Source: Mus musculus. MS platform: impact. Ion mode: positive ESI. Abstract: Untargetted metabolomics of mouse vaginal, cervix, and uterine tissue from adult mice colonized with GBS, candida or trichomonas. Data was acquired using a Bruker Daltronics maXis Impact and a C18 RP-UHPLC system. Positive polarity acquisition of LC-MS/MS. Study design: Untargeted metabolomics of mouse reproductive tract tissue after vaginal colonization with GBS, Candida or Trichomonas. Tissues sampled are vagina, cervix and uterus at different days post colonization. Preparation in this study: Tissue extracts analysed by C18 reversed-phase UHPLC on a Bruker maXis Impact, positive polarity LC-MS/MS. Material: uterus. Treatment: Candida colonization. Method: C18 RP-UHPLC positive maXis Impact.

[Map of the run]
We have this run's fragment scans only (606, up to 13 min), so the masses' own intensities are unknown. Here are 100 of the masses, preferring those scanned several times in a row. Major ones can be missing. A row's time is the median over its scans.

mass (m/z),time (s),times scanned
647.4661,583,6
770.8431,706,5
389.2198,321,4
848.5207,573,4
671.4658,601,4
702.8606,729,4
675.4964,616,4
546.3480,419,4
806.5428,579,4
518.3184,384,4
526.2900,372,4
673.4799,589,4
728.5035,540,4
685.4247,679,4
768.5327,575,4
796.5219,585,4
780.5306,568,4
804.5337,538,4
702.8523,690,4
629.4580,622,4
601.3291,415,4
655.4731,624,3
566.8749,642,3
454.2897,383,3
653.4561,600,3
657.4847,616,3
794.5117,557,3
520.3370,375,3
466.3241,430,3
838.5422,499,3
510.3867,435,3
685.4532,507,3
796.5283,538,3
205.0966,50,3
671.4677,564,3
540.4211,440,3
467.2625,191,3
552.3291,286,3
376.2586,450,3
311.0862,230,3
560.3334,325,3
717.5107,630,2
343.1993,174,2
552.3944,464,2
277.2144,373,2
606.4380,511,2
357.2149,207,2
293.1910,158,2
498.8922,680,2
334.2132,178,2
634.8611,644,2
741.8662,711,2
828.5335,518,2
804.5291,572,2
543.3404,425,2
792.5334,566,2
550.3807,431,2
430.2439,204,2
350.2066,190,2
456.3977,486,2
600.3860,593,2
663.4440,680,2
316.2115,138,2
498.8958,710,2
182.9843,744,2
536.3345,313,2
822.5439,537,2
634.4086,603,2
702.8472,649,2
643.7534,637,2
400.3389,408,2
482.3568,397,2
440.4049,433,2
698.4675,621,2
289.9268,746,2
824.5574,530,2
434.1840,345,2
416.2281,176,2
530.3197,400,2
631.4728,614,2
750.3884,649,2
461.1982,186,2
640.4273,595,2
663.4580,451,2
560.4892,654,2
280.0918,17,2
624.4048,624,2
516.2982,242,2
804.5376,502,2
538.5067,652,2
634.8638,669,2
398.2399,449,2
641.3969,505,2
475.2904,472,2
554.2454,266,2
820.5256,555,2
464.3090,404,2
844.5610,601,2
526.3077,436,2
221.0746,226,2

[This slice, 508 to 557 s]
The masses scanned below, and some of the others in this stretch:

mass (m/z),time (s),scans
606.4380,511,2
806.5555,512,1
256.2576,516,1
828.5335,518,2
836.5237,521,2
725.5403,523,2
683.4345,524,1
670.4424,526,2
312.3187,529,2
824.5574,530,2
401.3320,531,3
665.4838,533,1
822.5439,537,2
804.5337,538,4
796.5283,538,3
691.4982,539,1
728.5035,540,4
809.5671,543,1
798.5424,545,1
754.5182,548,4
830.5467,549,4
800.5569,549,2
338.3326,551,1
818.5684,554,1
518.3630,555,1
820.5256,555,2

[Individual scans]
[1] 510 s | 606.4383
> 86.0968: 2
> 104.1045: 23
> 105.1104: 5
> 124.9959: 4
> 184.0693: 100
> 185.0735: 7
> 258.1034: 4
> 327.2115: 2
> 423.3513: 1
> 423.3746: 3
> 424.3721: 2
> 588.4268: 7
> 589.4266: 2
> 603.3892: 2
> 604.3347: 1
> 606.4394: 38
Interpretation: Tentatively the lipid LPC 24:1 (C32H64NO7P, [M+H]+). A better scan would help confirm this.
Annotated peaks: 104.1045 C5H14NO+; 606.4394 C32H65NO7P+ precursor

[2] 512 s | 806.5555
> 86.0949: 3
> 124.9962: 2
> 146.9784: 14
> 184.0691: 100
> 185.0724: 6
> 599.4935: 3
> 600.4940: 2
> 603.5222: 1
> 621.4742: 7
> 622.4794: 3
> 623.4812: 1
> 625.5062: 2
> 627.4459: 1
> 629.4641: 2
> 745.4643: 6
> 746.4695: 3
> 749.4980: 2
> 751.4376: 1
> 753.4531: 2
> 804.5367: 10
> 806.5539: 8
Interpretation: The ion is C46H81NO8P+.

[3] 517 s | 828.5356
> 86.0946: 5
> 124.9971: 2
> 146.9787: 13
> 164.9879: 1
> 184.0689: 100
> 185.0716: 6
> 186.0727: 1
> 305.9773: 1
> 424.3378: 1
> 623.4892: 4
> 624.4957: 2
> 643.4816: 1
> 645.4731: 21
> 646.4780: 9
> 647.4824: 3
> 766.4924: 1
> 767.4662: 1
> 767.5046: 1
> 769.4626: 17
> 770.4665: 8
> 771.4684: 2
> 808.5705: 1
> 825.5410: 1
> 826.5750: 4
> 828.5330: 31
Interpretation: Tentative composition C46H80NNaO8P+. Class: Glycerophospholipids.
Annotated peaks: 86.0946 C5H12N+

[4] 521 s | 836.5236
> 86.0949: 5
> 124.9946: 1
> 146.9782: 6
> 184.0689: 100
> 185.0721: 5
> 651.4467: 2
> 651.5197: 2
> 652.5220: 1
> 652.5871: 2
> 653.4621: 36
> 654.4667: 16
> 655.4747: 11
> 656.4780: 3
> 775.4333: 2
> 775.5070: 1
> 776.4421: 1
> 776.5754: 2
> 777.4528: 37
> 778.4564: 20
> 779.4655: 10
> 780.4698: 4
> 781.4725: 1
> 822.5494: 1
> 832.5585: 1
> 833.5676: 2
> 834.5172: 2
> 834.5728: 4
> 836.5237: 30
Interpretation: Neutral losses: C3H9N to 777.4528. Fragments with one fitting formula: 86.0949 C5H12N+. No formula scored well. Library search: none.

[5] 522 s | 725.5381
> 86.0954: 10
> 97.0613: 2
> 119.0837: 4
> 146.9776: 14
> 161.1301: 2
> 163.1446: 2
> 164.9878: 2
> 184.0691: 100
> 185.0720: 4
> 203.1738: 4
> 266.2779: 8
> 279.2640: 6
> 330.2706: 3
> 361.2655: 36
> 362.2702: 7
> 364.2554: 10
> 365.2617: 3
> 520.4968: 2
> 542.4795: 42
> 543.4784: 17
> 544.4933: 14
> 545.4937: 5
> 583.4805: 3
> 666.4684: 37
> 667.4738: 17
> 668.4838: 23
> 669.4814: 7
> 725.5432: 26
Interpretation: Neutral losses: C3H9N to 666.4684. Fragments with one fitting formula: 86.0954 C5H12N+. No formula scored well. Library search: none.

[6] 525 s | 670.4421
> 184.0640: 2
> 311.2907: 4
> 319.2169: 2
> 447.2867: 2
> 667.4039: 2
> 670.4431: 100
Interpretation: Tentative composition C36H65NO8P+. A better scan would help confirm this.
Annotated peaks: 311.2907 C20H39O2+; 670.4431 C36H65NO8P+ precursor

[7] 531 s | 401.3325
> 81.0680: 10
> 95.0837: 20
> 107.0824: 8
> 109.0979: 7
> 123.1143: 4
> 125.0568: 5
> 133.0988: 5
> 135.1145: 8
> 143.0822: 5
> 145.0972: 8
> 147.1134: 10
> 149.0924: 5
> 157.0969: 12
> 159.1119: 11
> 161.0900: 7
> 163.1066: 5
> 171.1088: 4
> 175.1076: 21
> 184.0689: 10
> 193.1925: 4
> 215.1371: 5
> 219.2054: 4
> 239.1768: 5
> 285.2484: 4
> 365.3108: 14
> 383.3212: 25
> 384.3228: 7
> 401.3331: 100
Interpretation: Neutral losses: H2O to 383.3212, 2 H2O to 365.3108. Candidate ion formulas, none certain: C22H45N2O4+, score 0.46. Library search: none.

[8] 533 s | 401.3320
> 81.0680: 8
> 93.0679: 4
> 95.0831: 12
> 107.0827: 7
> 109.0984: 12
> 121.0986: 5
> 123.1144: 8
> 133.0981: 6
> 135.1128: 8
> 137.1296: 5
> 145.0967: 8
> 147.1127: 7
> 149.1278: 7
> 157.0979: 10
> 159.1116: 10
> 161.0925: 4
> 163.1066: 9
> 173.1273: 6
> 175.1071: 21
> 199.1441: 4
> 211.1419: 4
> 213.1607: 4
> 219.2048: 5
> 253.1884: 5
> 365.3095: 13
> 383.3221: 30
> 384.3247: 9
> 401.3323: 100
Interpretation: Neutral losses: H2O to 383.3221, 2 H2O to 365.3095. Candidate ion formulas, none certain: C22H45N2O4+, score 0.33. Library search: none.

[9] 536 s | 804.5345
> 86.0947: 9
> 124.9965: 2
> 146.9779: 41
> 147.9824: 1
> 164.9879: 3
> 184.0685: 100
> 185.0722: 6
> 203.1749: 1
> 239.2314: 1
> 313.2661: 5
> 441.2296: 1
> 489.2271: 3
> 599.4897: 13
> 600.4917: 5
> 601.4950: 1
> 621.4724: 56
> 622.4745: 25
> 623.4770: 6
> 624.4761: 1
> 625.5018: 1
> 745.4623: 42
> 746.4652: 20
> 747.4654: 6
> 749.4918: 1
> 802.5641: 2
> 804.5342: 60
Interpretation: Neutral losses: C3H9N to 745.4623. Fragments with one fitting formula: 86.0947 C5H12N+. No formula scored well. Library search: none.

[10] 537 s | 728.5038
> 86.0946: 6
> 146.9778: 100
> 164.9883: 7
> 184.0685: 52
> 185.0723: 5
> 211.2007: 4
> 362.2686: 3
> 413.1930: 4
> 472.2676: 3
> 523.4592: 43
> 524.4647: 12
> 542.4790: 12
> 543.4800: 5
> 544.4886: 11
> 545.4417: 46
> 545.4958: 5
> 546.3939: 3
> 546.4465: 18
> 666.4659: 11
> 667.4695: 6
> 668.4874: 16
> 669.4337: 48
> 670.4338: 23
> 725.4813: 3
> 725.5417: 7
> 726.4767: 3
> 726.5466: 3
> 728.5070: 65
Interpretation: Neutral losses: C3H9N to 669.4337, C2H4O2 to 668.4874. Fragments with one fitting formula: 86.0946 C5H12N+. No formula scored well. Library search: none.

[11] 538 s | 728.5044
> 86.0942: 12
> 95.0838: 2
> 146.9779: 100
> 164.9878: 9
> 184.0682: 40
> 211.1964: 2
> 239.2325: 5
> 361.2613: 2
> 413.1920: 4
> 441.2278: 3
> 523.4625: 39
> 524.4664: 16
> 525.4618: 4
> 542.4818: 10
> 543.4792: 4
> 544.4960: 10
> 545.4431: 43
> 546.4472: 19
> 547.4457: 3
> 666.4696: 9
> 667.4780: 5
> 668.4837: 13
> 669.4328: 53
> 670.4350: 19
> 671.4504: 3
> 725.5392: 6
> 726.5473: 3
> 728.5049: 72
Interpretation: Neutral losses: C3H9N to 669.4328, C2H4O2 to 668.4837. Fragments with one fitting formula: 86.0942 C5H12N+. No formula scored well. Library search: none.

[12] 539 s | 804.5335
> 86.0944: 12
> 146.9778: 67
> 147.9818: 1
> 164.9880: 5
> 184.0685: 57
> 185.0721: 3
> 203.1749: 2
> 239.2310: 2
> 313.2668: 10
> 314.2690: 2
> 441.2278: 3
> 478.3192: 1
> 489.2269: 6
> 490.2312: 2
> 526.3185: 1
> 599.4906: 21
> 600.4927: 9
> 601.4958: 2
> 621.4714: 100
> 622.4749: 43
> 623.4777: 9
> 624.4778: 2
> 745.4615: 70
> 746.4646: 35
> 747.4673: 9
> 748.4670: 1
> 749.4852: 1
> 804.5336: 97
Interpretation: Neutral losses: C3H9N to 745.4615. Fragments with one fitting formula: 86.0944 C5H12N+. No formula scored well. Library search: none.

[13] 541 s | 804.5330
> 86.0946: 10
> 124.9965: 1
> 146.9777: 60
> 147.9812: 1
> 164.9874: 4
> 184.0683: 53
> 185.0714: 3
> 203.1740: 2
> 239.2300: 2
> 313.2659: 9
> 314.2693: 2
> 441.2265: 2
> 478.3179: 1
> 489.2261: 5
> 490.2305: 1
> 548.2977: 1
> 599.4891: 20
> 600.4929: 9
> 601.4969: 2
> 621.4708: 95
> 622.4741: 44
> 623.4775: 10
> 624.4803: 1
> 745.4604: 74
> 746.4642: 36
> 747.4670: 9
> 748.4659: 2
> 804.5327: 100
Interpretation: Neutral losses: C3H9N to 745.4604. Fragments with one fitting formula: 86.0946 C5H12N+. No formula scored well. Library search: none.

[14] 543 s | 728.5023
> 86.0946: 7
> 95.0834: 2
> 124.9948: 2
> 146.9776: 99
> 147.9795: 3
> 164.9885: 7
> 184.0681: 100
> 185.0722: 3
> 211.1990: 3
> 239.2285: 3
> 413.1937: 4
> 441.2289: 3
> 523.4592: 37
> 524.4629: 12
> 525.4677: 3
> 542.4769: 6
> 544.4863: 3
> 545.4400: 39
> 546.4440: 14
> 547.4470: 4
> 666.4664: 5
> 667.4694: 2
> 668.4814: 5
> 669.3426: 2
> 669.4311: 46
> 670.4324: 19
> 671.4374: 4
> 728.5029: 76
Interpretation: Neutral losses: C3H9N to 669.4311. Fragments with one fitting formula: 86.0946 C5H12N+. No formula scored well. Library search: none.

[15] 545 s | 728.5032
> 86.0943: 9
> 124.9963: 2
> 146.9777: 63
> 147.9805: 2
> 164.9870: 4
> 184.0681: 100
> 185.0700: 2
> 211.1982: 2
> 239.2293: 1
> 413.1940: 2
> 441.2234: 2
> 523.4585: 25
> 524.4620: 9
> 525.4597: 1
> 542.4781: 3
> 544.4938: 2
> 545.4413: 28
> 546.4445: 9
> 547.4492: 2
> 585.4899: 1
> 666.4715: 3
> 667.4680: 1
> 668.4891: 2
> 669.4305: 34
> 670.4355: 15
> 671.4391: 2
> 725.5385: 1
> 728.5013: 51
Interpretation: Neutral losses: C3H9N to 669.4305. Fragments with one fitting formula: 86.0943 C5H12N+. No formula scored well. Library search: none.

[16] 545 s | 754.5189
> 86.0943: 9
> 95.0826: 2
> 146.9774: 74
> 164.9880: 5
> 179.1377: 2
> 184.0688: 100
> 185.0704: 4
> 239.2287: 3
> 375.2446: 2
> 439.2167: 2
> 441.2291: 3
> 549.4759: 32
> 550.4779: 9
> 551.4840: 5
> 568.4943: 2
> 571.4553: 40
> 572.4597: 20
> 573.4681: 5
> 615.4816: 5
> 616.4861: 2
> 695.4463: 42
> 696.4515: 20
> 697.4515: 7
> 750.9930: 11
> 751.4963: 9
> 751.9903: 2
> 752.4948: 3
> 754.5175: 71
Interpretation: Neutral losses: C3H9N to 695.4463. Fragments with one fitting formula: 86.0943 C5H12N+. No formula scored well. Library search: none.

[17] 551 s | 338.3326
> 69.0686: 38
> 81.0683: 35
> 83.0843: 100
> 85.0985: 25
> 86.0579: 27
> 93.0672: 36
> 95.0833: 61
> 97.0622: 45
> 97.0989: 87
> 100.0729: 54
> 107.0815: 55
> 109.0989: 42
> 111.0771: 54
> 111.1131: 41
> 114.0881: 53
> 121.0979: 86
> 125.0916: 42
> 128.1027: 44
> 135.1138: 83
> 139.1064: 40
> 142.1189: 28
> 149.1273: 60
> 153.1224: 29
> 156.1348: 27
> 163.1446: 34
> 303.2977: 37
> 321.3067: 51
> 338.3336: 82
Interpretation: Neutral losses: NH3 to 321.3067, H2O + NH3 to 303.2977. Fragments with one fitting formula: 97.0989 C7H13+, 86.0579 C4H8NO+, 83.0843 C6H11+, 69.0686 C5H9+. No formula scored well. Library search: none.

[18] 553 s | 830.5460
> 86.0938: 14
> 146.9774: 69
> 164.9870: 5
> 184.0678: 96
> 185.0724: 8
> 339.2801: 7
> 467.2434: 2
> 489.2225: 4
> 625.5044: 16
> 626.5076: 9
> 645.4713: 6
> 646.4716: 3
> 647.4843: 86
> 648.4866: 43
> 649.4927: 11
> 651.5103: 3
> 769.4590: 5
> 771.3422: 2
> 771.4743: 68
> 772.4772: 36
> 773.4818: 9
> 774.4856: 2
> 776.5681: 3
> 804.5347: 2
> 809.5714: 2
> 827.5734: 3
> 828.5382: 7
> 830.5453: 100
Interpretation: Neutral losses: C3H9N to 771.4743. Fragments with one fitting formula: 86.0938 C5H12N+. No formula scored well. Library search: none.

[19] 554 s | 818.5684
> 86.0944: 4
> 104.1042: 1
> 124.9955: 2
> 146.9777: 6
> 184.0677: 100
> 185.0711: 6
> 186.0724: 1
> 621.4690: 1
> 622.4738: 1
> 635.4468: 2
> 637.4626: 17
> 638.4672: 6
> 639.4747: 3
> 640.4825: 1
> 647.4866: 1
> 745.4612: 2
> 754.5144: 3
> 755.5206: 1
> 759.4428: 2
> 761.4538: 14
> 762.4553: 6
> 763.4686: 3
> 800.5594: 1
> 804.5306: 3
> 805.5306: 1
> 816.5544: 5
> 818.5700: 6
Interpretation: Tentative composition C47H81NO8P+. A better scan would help confirm this. Much of the strong signal is not assigned to this ion.

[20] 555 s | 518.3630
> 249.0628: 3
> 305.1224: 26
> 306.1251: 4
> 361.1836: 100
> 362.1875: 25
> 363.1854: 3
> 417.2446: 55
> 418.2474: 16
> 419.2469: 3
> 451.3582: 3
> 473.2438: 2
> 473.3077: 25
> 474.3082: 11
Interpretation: Neutral losses: C2H7N to 473.3077. Candidate ion formulas, none certain: C27H52NO8+, score 0.20. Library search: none.

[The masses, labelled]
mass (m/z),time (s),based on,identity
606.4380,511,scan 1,"tentatively LPC 24:1, C32H64NO7P [M+H]+"
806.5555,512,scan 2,probably C46H81NO8P+
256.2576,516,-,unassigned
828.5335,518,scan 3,tentatively C46H80NNaO8P+
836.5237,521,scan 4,unassigned
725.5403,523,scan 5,unassigned
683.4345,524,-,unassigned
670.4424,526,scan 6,tentatively C36H65NO8P+
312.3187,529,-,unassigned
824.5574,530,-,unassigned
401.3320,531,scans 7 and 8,unassigned
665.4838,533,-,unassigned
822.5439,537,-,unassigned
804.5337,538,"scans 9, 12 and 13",unassigned
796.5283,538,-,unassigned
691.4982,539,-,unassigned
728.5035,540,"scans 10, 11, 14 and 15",unassigned
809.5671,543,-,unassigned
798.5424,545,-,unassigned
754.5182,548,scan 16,unassigned
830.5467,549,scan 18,unassigned
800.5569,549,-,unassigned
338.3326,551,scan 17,unassigned
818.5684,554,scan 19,tentatively C47H81NO8P+ (the spectrum may be mixed)
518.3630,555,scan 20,unassigned
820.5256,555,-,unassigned